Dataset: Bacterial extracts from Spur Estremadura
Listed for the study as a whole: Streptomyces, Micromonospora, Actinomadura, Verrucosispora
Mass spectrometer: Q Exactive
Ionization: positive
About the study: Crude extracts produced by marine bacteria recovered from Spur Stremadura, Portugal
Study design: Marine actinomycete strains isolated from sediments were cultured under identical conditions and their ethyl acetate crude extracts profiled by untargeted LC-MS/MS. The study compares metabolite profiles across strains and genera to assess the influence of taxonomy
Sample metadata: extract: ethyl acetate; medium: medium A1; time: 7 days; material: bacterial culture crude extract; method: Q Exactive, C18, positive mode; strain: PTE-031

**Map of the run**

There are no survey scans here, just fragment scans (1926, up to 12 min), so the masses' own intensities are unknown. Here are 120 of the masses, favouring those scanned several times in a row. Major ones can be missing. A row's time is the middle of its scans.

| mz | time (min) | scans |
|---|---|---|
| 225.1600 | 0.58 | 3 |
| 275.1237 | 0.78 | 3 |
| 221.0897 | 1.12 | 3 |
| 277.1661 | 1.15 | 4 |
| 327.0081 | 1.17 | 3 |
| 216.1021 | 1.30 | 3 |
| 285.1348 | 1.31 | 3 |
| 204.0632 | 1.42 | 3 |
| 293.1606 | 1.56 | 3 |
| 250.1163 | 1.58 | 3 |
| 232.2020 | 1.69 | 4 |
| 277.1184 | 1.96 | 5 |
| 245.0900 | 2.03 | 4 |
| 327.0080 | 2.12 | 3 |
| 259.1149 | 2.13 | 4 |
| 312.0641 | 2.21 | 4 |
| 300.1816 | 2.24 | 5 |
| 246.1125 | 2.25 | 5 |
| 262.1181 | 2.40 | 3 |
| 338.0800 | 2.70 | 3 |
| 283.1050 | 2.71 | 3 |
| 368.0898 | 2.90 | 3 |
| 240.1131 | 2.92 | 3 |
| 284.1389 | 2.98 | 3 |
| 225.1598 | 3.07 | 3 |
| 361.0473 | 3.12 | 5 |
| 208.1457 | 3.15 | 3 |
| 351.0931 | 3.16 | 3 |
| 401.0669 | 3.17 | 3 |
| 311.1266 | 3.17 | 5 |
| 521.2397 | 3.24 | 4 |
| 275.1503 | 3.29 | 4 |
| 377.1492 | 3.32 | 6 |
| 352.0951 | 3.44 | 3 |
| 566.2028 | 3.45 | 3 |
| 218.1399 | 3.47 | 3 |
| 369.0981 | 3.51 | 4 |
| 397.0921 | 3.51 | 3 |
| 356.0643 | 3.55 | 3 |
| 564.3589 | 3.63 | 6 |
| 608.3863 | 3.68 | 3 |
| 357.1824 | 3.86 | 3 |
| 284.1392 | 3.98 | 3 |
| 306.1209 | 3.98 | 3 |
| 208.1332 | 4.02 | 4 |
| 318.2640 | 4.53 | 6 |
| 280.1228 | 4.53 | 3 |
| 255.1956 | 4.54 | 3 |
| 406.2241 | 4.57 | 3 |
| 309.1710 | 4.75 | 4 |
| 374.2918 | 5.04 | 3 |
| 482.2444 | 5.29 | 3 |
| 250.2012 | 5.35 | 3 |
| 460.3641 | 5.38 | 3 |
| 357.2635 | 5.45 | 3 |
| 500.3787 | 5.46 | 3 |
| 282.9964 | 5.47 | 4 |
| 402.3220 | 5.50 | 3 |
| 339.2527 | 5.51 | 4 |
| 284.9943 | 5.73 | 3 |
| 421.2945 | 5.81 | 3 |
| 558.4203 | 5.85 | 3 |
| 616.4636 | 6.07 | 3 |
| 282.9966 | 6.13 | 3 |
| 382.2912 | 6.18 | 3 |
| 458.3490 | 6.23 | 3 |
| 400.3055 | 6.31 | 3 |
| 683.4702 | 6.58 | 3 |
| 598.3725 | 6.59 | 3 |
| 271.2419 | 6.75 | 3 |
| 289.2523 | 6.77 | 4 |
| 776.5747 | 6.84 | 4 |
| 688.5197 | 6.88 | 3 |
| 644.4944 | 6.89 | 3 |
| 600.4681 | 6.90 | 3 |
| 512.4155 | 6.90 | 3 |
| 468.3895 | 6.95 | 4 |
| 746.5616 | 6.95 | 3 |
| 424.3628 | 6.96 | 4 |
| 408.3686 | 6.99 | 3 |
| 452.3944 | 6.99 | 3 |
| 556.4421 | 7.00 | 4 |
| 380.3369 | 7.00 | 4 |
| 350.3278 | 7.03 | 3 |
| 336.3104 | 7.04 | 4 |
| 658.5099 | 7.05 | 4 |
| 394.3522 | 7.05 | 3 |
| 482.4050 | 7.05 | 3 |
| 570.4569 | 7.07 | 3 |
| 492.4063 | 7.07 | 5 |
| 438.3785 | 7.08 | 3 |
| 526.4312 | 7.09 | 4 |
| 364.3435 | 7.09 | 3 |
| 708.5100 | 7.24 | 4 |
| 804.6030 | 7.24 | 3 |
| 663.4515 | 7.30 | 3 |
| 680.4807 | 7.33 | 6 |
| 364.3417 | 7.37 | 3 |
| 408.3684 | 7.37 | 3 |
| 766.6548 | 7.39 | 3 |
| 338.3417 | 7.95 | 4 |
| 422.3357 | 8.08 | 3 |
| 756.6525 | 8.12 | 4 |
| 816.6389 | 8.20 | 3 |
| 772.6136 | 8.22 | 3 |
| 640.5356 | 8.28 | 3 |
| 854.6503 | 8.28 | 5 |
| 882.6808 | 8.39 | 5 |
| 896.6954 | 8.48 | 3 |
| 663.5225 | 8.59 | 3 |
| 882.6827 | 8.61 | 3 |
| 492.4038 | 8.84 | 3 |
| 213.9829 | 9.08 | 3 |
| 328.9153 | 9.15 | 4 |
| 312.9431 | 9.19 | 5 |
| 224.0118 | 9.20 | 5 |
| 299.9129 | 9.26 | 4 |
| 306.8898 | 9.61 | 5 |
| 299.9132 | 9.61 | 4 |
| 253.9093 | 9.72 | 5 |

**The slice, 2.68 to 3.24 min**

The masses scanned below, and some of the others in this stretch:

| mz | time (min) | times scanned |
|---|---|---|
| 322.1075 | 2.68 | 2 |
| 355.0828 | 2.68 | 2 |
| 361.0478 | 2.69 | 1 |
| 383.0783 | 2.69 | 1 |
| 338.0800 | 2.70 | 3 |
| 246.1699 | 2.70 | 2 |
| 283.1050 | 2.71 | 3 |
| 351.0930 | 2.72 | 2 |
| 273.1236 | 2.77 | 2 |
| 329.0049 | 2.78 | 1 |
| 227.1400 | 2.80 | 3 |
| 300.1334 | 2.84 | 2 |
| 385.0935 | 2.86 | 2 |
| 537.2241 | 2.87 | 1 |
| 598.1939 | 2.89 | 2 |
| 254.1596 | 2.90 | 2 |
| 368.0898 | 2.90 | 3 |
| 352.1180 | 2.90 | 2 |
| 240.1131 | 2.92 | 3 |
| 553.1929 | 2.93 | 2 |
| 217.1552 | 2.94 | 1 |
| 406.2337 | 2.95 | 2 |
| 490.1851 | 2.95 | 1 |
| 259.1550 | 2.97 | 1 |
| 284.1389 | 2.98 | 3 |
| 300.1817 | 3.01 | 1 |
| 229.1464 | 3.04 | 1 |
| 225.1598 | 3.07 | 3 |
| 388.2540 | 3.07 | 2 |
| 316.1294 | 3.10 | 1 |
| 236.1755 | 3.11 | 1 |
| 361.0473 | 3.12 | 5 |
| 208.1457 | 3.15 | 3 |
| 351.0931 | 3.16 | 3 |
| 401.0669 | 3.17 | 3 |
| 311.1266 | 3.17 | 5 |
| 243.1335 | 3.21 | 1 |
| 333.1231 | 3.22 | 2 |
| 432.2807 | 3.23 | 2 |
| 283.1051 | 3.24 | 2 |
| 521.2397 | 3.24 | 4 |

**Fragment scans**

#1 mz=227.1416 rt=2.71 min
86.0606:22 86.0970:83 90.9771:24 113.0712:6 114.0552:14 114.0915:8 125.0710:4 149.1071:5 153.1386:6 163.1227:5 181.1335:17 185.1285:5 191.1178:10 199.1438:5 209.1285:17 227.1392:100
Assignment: Unassigned.

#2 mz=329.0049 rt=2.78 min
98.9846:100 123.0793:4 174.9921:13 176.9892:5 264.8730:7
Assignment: Reads as inorganic or metal-containing ion.

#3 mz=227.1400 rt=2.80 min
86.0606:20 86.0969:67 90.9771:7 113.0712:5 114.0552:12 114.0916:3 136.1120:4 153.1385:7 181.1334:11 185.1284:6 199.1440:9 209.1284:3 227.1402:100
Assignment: Composition C11H19N2O3+; not identified further. Likely class: Carboxylic acids and derivatives.
Assigned peaks: 86.0606: C4H8NO+ (C7H11NO2 lost); 86.0969: C5H12N+ (C6H7NO3 lost); 113.0712: C5H9N2O+ (C6H10O2 lost); 114.0552: C5H8NO2+ (C6H11NO lost); 114.0916: C6H12NO+ (C5H7NO2 lost); 136.1120: C9H14N+ (C2H5NO3 lost); 153.1385: C9H17N2+ (C2H2O3 lost); 181.1334: C10H17N2O+ (CH2O2 lost); 185.1284: C9H17N2O2+ (C2H2O lost); 199.1440: C10H19N2O2+ (CO lost); 209.1284: C11H17N2O2+ (H2O lost); 227.1402: C11H19N2O3+ (precursor)

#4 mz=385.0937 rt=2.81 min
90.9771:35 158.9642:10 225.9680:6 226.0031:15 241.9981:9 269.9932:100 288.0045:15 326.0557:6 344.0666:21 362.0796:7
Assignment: Probably not a sample metabolite as such: iron adduct ion, FeC16H25O7+.

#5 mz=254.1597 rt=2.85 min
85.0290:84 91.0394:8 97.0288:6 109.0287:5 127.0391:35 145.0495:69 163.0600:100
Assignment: C10H24NO6+; most likely C10H20O6 as [M+NH4]+. No structure assigned. Much of the strong signal is not assigned to this ion.

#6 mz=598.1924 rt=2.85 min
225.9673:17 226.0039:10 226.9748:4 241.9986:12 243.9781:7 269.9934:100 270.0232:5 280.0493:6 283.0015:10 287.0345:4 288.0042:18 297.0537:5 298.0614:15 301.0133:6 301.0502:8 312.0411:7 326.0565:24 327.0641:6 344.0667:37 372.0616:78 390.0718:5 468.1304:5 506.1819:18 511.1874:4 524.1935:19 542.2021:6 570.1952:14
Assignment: Losses from the precursor: CO to 570.1952, C2H2O3 to 524.1935.

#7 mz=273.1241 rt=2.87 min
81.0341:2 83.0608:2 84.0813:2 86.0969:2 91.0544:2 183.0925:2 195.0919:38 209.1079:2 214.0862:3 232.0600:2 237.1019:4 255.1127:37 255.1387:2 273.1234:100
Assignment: C15H17N2O3+; most likely C15H16N2O3 as [M+H]+. No structure assigned. Likely class: Harmala alkaloids.
Assigned peaks: 81.0341: C5H5O+ (C10H12N2O2 lost); 83.0608: C4H7N2+ (C11H10O3 lost); 84.0813: C5H10N+ (C10H7NO3 lost); 86.0969: C5H12N+ (C10H5NO3 lost); 91.0544: C7H7+ (C8H10N2O3 lost); 183.0925: C12H11N2+ (C3H6O3 lost); 195.0919: C13H11N2+ (C2H6O3 lost); 209.1079: C14H13N2+ (CH2O2 + H2O lost); 214.0862: C13H12NO2+ (C2H5NO lost); 237.1019: C15H13N2O+ (2 H2O lost); 255.1127: C15H15N2O2+ (H2O lost); 273.1234: C15H17N2O3+ (precursor)
Candidates for C15H16N2O3 [M+H]+, with the chance of each: 4-(9H-Pyrido[3,4-b]indol-1-yl)-1,2,4-butanetriol, OCC(O)CC(O)c1nccc2c1[nH]c1ccccc12 (0.37); not listed (0.63)

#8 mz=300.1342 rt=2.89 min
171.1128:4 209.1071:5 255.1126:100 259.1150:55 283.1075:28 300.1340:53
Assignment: C16H18N3O3+; most likely C16H17N3O3 as [M+H]+. No structure assigned.
Assigned peaks: 209.1071: C14H13N2+ (C2H5NO3 lost); 255.1126: C15H15N2O2+ (CH3NO lost); 283.1075: C16H15N2O3+ (NH3 lost); 300.1340: C16H18N3O3+ (precursor)

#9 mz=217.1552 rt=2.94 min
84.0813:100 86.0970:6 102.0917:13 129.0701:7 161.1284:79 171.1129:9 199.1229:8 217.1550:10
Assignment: C10H21N2O3+; most likely C10H20N2O3 as [M+H]+. No structure assigned. Likely class: Carboxylic acids and derivatives.
Assigned peaks: 84.0813: C5H10N+ (C5H11NO3 lost); 86.0970: C5H12N+ (C5H9NO3 lost); 102.0917: C5H12NO+ (C5H9NO2 lost); 161.1284: C7H17N2O2+ (C3H4O lost); 171.1129: C8H15N2O2+ (C2H6O lost); 217.1550: C10H21N2O3+ (precursor)
Candidates for C10H20N2O3 [M+H]+, with the chance of each: CCC(=O)N(O)CCCCCNC(C)=O (in silico) (0.15); not listed (0.85)

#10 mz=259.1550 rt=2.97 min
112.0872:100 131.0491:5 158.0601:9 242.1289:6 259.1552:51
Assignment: C14H19N4O+; most likely C14H18N4O as [M+H]+. No structure assigned.
Assigned peaks: 112.0872: C5H10N3+ (C9H9NO lost); 131.0491: C9H7O+ (C5H12N4 lost); 158.0601: C10H8NO+ (C4H11N3 lost); 242.1289: C14H16N3O+ (NH3 lost); 259.1552: C14H19N4O+ (precursor)

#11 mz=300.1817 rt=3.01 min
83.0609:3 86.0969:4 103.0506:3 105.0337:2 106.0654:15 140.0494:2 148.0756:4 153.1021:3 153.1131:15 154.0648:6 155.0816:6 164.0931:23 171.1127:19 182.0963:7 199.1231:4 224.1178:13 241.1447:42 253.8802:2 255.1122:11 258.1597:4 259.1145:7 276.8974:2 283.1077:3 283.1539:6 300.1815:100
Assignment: Tentative composition C16H22N5O+. Another ion of the same compound would help confirm this.
Assigned peaks: 83.0609: C4H7N2+; 86.0969: C5H12N+; 105.0337: C7H5O+ (C9H17N5 lost); 106.0654: C7H8N+ (C9H14N4O lost); 140.0494: C10H6N+ (C6H16N4O lost); 148.0756: C9H10NO+ (C7H12N4 lost); 153.1021: C8H13N2O+ (C8H9N3 lost); 153.1131: C7H13N4+ (C9H9NO lost); 154.0648: C11H8N+ (C5H14N4O lost); 164.0931: C7H10N5+ (C9H12O lost); 182.0963: C13H12N+ (C3H10N4O lost); 199.1231: C13H15N2+ (C3H7N3O lost); 224.1178: C14H14N3+ (C2H8N2O lost); 241.1447: C14H17N4+ (C2H5NO lost); 258.1597: C15H20N3O+ (CH2N2 lost); 283.1539: C16H19N4O+ (NH3 lost); 300.1815: C16H22N5O+ (precursor)

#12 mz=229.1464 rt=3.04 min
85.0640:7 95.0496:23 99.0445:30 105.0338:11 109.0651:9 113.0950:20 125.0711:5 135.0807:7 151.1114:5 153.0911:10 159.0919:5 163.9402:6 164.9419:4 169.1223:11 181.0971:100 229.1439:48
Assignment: Small ions: 159.0919 C10H11N2+.

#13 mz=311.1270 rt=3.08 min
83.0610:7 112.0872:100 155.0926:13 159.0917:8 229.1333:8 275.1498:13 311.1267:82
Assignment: Ranked ion formulas (unconfirmed): C14H20ClN4O2+ 0.20. Losses from the precursor: HCl to 275.1498. Small ions: 159.0917 C10H11N2+, 83.0610 C4H7N2+.

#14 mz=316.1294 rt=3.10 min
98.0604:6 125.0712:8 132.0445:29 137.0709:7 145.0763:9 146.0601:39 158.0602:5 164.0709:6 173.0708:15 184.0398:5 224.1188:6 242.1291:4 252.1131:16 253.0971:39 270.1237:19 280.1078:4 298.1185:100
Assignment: C16H18N3O4+; most likely C16H17N3O4 as [M+H]+. No structure assigned.
Assigned peaks: 98.0604: C5H8NO+; 125.0712: C6H9N2O+ (C10H9NO3 lost); 132.0445: C8H6NO+ (C8H12N2O3 lost); 137.0709: C7H9N2O+ (C9H9NO3 lost); 145.0763: C9H9N2+ (C7H9NO4 lost); 146.0601: C9H8NO+ (C7H10N2O3 lost); 158.0602: C10H8NO+ (C6H10N2O3 lost); 164.0709: C9H10NO2+ (C7H8N2O2 lost); 173.0708: C10H9N2O+ (C6H9NO3 lost); 184.0398: C11H6NO2+ (C5H12N2O2 lost); 224.1188: C14H14N3+ (C2H4O4 lost); 242.1291: C14H16N3O+ (C2H2O3 lost); 252.1131: C15H14N3O+ (CH2O2 + H2O lost); 253.0971: C15H13N2O2+ (CH5NO2 lost); 270.1237: C15H16N3O2+ (CH2O2 lost); 280.1078: C16H14N3O2+ (2 H2O lost); 298.1185: C16H16N3O3+ (H2O lost)
Candidates for C16H17N3O4 [M+H]+, with the chance of each: Asperochramide D, O=C1NC(CC2(O)C(=O)Nc3ccccc32)C(=O)N2CCCC12 (0.34); O=C1C2CC3(O)c4cccc(O)c4NC3N2C(=O)C2CCCN12 (in silico) (0.03); not listed (0.63)

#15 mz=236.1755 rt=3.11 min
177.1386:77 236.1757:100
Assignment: Composition C13H22N3O+; not identified further.
Assigned peaks: 177.1386: C11H17N2+ (C2H5NO lost); 236.1757: C13H22N3O+ (precursor)

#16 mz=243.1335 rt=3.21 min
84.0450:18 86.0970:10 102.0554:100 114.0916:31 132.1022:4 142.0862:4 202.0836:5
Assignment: Tentative composition C11H19N2O4+.
Assigned peaks: 84.0450: C4H6NO+ (C7H13NO3 lost); 86.0970: C5H12N+ (C6H7NO4 lost); 102.0554: C4H8NO2+ (C7H11NO2 lost); 114.0916: C6H12NO+ (C5H7NO3 lost); 132.1022: C6H14NO2+ (C5H5NO2 lost); 142.0862: C7H12NO2+ (C4H7NO2 lost)

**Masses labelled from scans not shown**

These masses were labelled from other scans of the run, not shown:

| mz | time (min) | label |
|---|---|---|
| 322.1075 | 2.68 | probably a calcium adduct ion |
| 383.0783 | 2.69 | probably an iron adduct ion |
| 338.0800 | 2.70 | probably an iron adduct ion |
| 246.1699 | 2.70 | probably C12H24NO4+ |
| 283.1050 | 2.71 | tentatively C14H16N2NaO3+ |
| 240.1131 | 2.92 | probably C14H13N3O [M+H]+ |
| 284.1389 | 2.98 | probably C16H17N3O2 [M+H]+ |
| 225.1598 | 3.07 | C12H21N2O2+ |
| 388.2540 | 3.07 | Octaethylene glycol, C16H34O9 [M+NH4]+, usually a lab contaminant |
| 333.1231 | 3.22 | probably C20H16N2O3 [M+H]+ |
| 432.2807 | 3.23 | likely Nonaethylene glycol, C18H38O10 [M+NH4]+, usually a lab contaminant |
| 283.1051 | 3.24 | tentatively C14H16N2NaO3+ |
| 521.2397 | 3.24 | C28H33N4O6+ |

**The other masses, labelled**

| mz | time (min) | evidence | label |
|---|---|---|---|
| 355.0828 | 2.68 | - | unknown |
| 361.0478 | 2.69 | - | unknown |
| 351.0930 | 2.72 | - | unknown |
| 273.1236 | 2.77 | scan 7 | probably C15H16N2O3 [M+H]+ |
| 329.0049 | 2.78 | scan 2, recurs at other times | probably an inorganic or metal-containing ion (perhaps background, or a peak's tail) |
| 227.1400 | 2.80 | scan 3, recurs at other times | C11H19N2O3+ (perhaps background, or a peak's tail) |
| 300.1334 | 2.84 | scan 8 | probably C16H17N3O3 [M+H]+ |
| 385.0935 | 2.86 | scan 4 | probably an iron adduct ion |
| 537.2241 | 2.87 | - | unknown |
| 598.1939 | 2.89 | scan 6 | unknown |
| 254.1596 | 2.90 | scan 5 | probably C10H20O6 [M+NH4]+ (the spectrum may be mixed) |
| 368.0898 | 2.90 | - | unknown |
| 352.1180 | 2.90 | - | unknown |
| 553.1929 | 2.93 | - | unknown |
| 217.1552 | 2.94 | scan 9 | probably C10H20N2O3 [M+H]+ |
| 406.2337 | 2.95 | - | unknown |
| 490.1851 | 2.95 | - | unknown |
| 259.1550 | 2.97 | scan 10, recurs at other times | probably C14H18N4O [M+H]+ (perhaps background, or a peak's tail) |
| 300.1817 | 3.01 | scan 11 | tentatively C16H22N5O+ |
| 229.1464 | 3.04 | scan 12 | unknown |
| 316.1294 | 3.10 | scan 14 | probably C16H17N3O4 [M+H]+ |
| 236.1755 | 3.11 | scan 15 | C13H22N3O+ |
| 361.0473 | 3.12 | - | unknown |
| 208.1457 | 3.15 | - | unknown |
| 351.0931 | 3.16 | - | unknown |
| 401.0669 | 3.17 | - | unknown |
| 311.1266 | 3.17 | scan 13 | unknown |
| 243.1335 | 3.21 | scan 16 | tentatively C11H19N2O4+ |